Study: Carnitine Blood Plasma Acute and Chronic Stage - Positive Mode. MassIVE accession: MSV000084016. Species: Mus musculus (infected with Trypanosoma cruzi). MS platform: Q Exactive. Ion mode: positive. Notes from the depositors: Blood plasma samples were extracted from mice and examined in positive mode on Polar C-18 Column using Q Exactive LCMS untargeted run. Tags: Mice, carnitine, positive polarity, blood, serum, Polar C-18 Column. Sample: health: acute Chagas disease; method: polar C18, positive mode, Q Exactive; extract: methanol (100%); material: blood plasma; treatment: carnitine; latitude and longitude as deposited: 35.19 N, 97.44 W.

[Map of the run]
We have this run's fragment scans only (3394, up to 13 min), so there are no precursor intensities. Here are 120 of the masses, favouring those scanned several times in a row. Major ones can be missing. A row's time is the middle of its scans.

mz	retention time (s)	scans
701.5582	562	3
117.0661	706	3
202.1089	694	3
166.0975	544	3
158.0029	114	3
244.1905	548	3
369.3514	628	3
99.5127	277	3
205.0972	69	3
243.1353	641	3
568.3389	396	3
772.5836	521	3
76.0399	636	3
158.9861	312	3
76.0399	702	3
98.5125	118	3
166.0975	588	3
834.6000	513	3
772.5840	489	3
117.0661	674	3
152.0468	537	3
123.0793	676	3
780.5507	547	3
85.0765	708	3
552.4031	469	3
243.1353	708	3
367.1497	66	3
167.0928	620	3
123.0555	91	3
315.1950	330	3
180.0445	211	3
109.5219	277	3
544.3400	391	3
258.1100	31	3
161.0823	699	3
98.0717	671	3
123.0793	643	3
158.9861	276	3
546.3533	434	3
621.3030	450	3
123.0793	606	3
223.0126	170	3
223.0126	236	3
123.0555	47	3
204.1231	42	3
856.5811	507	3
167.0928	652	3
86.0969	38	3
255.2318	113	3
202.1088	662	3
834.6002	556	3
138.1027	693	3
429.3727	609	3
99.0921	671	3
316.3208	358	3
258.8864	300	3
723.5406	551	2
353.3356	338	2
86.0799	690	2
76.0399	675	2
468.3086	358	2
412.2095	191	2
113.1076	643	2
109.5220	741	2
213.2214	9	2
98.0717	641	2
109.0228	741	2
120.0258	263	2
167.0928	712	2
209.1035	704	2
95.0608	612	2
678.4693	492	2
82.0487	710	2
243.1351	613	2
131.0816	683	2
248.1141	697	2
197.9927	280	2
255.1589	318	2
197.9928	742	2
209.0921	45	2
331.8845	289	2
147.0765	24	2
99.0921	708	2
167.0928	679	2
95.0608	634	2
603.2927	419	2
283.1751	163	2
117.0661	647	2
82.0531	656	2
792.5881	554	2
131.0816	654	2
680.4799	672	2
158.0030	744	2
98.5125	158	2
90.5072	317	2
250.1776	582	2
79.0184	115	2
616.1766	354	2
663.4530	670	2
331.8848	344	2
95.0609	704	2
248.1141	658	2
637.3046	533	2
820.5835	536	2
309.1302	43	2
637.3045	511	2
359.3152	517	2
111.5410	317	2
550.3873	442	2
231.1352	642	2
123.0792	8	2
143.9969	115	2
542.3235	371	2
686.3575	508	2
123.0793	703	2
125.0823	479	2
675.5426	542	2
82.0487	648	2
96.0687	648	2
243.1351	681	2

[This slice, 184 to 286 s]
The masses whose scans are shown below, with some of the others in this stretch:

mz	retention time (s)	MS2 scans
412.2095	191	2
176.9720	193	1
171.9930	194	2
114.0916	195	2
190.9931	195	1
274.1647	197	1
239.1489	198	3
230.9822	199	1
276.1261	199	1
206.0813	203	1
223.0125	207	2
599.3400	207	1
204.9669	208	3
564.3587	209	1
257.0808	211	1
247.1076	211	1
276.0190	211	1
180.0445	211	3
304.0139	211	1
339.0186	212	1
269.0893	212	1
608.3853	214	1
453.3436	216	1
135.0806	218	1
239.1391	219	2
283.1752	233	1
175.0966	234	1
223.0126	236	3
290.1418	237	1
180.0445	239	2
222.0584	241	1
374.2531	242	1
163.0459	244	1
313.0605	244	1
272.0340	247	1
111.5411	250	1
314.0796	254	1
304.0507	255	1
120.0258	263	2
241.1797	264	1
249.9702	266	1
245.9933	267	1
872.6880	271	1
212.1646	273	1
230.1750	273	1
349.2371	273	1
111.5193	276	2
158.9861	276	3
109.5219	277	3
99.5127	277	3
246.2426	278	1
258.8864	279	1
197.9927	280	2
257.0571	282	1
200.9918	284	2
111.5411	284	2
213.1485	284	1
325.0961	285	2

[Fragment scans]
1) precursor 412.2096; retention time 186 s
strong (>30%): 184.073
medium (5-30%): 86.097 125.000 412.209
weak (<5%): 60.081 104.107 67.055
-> Tentatively the lipid LPC 9:1;O (C17H34NO8P, [M+H]+).
Assigned peaks:
  412.209 = C17H35NO8P+ precursor
  184.073 = C5H15NO4P+
  125.000 = C2H6O4P+
  86.097 = C5H12N+
  60.081 = C3H10N+

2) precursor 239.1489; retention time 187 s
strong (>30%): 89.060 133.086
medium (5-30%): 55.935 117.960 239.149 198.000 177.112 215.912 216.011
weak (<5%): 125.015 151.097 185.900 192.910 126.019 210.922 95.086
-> [M+H]+ of C10H22O6, probably pentaethylene glycol, OCCOCCOCCOCCOCCO. Likely class: Organooxygen compounds.
Assigned peaks:
  239.149 = C10H23O6+ precursor
  177.112 = C8H17O4+ (piece *CCOCCOCCOCCO)
  151.097 = C6H15O4+ (piece *OCCOCCOCCO)
  133.086 = C6H13O3+ (piece *CCOCCOCCO)
  89.060 = C4H9O2+ (piece *CCOCCO)
Ranked candidates for C10H22O6 [M+H]+:
  pentaethylene glycol, OCCOCCOCCOCCOCCO (0.80)
  not listed (0.20)

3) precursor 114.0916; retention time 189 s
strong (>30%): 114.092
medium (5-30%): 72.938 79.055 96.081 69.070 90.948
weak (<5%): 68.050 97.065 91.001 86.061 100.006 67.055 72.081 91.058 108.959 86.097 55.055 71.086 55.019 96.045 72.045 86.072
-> [M+H]+ of C6H11NO; best candidate, uncertain: Caprolactam, OC1=NCCCCC1.
Assigned peaks:
  114.092 = C6H12NO+ precursor
  97.065 = C6H9O+
  96.081 = C6H10N+
  86.097 = C5H12N+
  86.061 = C4H8NO+
  79.055 = C6H7+
  72.081 = C4H10N+
  71.086 = C5H11+
  69.070 = C5H9+
  68.050 = C4H6N+
  67.055 = C5H7+
  55.055 = C4H7+
  55.019 = C3H3O+
Ranked candidates:
  Caprolactam, OC1=NCCCCC1 as [M+H]+ (0.67)
  Aminocaproic acid, NCCCCCC(=O)O as [M+H-H2O]+ (0.04)
  not listed (0.29)

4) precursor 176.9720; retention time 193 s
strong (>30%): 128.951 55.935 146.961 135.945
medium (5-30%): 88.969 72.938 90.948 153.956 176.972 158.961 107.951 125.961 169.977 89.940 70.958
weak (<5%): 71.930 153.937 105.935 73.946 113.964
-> Reads as inorganic or metal-containing ion.

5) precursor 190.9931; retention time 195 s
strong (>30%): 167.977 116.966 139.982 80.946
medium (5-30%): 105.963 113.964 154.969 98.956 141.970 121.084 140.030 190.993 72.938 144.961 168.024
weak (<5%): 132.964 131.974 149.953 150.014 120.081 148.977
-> Reads as inorganic or metal-containing ion.

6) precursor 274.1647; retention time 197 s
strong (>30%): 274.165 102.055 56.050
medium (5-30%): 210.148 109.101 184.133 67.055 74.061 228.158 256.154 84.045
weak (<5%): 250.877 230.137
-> Likely formula C13H23NO5 ([M+H]+, ion C13H24NO5+). Likely class: Carboxylic acids and derivatives.
Assigned peaks:
  274.165 = C13H24NO5+ precursor
  210.148 = C12H20NO2+
  184.133 = C10H18NO2+
  109.101 = C8H13+
  102.055 = C4H8NO2+
  84.045 = C4H6NO+
  74.061 = C3H8NO+
  67.055 = C5H7+
  56.050 = C3H6N+

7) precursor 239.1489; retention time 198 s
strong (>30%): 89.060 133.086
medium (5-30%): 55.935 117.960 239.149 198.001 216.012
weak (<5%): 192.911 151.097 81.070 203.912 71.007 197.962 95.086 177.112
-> [M+H]+ of C10H22O6, probably pentaethylene glycol, OCCOCCOCCOCCOCCO. Likely class: Organooxygen compounds.
Assigned peaks:
  239.149 = C10H23O6+ precursor
  151.097 = C6H15O4+ (piece *OCCOCCOCCO)
  133.086 = C6H13O3+ (piece *CCOCCOCCO)
  89.060 = C4H9O2+ (piece *CCOCCO)
  81.070 = C6H9+
Ranked candidates for C10H22O6 [M+H]+:
  pentaethylene glycol, OCCOCCOCCOCCOCCO (0.81)
  not listed (0.19)

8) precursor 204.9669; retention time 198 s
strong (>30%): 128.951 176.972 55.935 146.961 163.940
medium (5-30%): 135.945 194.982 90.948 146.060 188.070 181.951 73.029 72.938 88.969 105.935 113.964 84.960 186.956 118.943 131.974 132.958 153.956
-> Reads as inorganic or metal-containing ion.

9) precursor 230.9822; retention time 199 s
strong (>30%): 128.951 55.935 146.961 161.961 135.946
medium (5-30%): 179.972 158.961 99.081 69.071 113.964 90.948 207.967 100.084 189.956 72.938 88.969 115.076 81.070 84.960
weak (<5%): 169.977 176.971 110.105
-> Reads as inorganic or metal-containing ion.

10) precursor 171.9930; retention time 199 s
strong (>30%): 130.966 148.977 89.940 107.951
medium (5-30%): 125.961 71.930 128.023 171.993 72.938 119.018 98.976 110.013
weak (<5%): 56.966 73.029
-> Reads as inorganic or metal-containing ion.

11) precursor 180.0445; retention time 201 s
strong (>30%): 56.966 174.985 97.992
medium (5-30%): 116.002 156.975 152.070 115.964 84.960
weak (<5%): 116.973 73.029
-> Likely calcium adduct ion: CaC6H10N3O+.

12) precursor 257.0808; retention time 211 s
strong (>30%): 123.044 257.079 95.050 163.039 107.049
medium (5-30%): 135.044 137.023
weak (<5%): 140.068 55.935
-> C15H12O4, [M+H]+: Dihydrodaidzein or an isomer (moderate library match). O=C1c2ccc(O)cc2OCC1c1ccc(O)cc1. Class: Isoflavonoids.
Assigned peaks:
  257.079 = C15H13O4+ precursor
  163.039 = C9H7O3+
  137.023 = C7H5O3+
  135.044 = C8H7O2+
  123.044 = C7H7O2+
  107.049 = C7H7O+
  95.050 = C6H7O+

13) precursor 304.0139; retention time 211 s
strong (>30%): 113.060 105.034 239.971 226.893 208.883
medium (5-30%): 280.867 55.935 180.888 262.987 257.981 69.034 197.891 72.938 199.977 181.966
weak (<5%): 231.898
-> Reads as inorganic or metal-containing ion.

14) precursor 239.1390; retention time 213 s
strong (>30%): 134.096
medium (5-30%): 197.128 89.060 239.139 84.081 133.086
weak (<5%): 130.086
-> Tentative composition C12H19N2O3+. Likely class: Carboxylic acids and derivatives.
Assigned peaks:
  239.139 = C12H19N2O3+ precursor
  197.128 = C10H17N2O2+
  134.096 = C9H12N+
  130.086 = C6H12NO2+
  84.081 = C5H10N+
Ranked candidates for C12H18N2O3 [M+H]+:
  CC(=O)NC(CCCCn1cccc1)C(=O)O (in silico) (0.17)
  not listed (0.83)

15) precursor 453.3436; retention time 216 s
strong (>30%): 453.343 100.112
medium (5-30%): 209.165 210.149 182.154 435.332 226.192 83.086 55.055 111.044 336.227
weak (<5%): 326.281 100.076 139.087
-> The ion is C24H45N4O4+. Likely class: Lactams.
Assigned peaks:
  453.343 = C24H45N4O4+ precursor
  326.281 = C18H36N3O2+
  226.192 = C12H24N3O+
  210.149 = C12H20NO2+
  209.165 = C12H21N2O+
  182.154 = C11H20NO+
  111.044 = C6H7O2+
  100.112 = C6H14N+
  83.086 = C6H11+
  55.055 = C4H7+

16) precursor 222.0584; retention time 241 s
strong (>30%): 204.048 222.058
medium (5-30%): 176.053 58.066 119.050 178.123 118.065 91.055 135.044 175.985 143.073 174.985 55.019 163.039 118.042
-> Likely formula C11H11NO2S ([M+H]+, ion C11H12NO2S+).
Assigned peaks:
  222.058 = C11H12NO2S+ precursor
  204.048 = C11H10NOS+
  176.053 = C10H10NS+
  135.044 = C8H7O2+
  119.050 = C8H7O+
  118.065 = C8H8N+
  91.055 = C7H7+
  58.066 = C3H8N+
  55.019 = C3H3O+
Ranked candidates for C11H11NO2S [M+H]+:
  4-(1,3-benzothiazol-2-yl)butanoic acid, O=C(O)CCCc1nc2ccccc2s1 (0.20)
  not listed (0.80)

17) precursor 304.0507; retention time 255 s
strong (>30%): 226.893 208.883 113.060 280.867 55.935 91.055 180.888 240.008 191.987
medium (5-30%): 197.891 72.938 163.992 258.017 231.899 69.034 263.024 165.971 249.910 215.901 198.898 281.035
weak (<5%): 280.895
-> Reads as inorganic or metal-containing ion.

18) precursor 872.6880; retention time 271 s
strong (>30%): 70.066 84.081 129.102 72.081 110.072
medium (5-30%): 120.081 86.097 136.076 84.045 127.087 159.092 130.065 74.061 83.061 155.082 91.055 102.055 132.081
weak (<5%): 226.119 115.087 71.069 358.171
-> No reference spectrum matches. Formula: undetermined. Low-mass fragments fit 159.092 C10H11N2+, 155.082 C7H11N2O2+, 136.076 C8H10NO+, 132.081 C9H10N+, 130.065 C9H8N+, 129.102 C6H13N2O+, 127.087 C6H11N2O+, 120.081 C8H10N+, 110.072 C5H8N3+, 102.055 C4H8NO2+, 91.055 C7H7+, 86.097 C5H12N+, 84.081 C5H10N+, 84.045 C4H6NO+, 83.061 C4H7N2+, 74.061 C3H8NO+, 72.081 C4H10N+, 70.066 C4H8N+. Often a marker: 136.076 (tyrosine immonium), 120.081 (phenylalanine immonium), 110.072 (histidine immonium); isomers are possible.

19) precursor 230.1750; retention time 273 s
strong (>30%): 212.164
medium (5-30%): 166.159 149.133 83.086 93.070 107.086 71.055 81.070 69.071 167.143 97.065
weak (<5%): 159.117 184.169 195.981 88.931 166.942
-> Likely formula C12H23NO3 ([M+H]+, ion C12H24NO3+). Likely class: Fatty Acyls.
Assigned peaks:
  212.164 = C12H22NO2+
  184.169 = C11H22NO+
  167.143 = C11H19O+
  166.159 = C11H20N+
  159.117 = C12H15+
  149.133 = C11H17+
  107.086 = C8H11+
  97.065 = C6H9O+
  93.070 = C7H9+
  83.086 = C6H11+
  81.070 = C6H9+
  69.071 = C5H9+
Ranked candidates for C12H23NO3 [M+H]+:
  12-amino-12-oxododecanoic acid, NC(=O)CCCCCCCCCCC(=O)O (in silico) (0.21)
  not listed (0.79)

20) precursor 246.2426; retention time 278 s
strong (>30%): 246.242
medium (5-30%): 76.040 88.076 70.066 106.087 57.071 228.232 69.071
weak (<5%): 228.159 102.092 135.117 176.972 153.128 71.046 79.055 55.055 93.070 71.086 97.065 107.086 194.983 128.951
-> The ion is C14H32NO2+. Likely class: Fatty Acyls.
Assigned peaks:
  246.242 = C14H32NO2+ precursor
  228.232 = C14H30NO+
  135.117 = C10H15+
  107.086 = C8H11+
  97.065 = C6H9O+
  93.070 = C7H9+
  79.055 = C6H7+
  71.086 = C5H11+
  69.071 = C5H9+
  57.071 = C4H9+
  55.055 = C4H7+

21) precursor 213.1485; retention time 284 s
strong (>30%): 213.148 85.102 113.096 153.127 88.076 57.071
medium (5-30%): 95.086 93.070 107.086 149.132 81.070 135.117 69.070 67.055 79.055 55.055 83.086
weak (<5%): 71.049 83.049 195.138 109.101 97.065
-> The ion is C12H21O3+.
Assigned peaks:
  213.148 = C12H21O3+ precursor
  195.138 = C12H19O2+
  153.127 = C10H17O+
  149.132 = C11H17+
  135.117 = C10H15+
  113.096 = C7H13O+
  109.101 = C8H13+
  107.086 = C8H11+
  95.086 = C7H11+
  93.070 = C7H9+
  85.102 = C6H13+
  83.086 = C6H11+
  83.049 = C5H7O+
  81.070 = C6H9+
  79.055 = C6H7+
  71.049 = C4H7O+
  69.070 = C5H9+
  67.055 = C5H7+
  57.071 = C4H9+
  55.055 = C4H7+

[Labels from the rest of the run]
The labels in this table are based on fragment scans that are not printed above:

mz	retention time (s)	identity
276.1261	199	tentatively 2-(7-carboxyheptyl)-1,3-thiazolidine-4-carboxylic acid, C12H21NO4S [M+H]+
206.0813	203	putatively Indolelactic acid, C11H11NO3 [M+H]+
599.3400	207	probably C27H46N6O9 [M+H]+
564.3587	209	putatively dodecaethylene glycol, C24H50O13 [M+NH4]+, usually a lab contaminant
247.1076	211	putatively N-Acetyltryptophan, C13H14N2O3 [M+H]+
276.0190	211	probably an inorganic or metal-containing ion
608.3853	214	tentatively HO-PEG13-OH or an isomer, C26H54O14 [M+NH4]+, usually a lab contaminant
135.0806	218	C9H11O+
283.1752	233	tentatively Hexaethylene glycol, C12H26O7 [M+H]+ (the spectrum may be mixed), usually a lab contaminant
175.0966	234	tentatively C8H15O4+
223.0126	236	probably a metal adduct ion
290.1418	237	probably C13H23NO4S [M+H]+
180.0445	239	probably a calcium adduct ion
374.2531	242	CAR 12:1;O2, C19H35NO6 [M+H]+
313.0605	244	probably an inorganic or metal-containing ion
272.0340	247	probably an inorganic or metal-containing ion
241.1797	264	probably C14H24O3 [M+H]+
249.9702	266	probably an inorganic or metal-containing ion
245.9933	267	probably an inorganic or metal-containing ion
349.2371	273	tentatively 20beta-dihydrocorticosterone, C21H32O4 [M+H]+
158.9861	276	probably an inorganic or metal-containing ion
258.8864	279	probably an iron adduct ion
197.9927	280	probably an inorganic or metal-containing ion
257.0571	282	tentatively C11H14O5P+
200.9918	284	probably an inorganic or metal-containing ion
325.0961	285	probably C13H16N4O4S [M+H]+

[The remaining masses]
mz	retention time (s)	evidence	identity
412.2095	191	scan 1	tentatively LPC 9:1;O, C17H34NO8P [M+H]+
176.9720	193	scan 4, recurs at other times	probably an inorganic or metal-containing ion (perhaps background, or a peak's tail)
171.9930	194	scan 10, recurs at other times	probably an inorganic or metal-containing ion (perhaps background, or a peak's tail)
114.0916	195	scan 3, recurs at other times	tentatively Caprolactam, C6H11NO [M+H]+, usually a lab contaminant (perhaps background, or a peak's tail)
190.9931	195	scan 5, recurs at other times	probably an inorganic or metal-containing ion (perhaps background, or a peak's tail)
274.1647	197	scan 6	probably C13H23NO5 [M+H]+
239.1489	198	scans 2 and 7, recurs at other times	likely pentaethylene glycol, C10H22O6 [M+H]+, usually a lab contaminant (perhaps background, or a peak's tail)
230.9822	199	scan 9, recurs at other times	probably an inorganic or metal-containing ion (perhaps background, or a peak's tail)
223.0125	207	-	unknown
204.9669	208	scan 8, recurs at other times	probably an inorganic or metal-containing ion (perhaps background, or a peak's tail)
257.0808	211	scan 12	tentatively Dihydrodaidzein or an isomer, C15H12O4 [M+H]+
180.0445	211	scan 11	probably a calcium adduct ion
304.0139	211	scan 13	probably an inorganic or metal-containing ion
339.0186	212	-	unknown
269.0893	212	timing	probably [M+Na]+ of the molecule that gives 247.1076 (putatively N-Acetyltryptophan)
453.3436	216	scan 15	C24H45N4O4+
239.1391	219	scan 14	tentatively C12H19N2O3+
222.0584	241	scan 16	probably C11H11NO2S [M+H]+
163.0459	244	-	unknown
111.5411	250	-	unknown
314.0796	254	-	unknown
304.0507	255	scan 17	probably an inorganic or metal-containing ion
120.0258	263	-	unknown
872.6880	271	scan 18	unknown
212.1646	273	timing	probably [M+H-H2O]+ of the molecule that gives 230.1750 (C12H23NO3)
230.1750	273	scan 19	probably C12H23NO3 [M+H]+
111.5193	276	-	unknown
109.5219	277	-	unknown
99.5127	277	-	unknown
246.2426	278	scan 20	C14H32NO2+
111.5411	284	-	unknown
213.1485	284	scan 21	C12H21O3+

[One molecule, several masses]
- At 211 s, 2 masses probably come from one molecule, putatively N-Acetyltryptophan (C13H14N2O3): 247.1076 [M+H]+ and 269.0893 [M+Na]+.
- At 273 s, 2 masses probably come from one molecule, C12H23NO3: 230.1750 [M+H]+ and 212.1646 [M+H-H2O]+.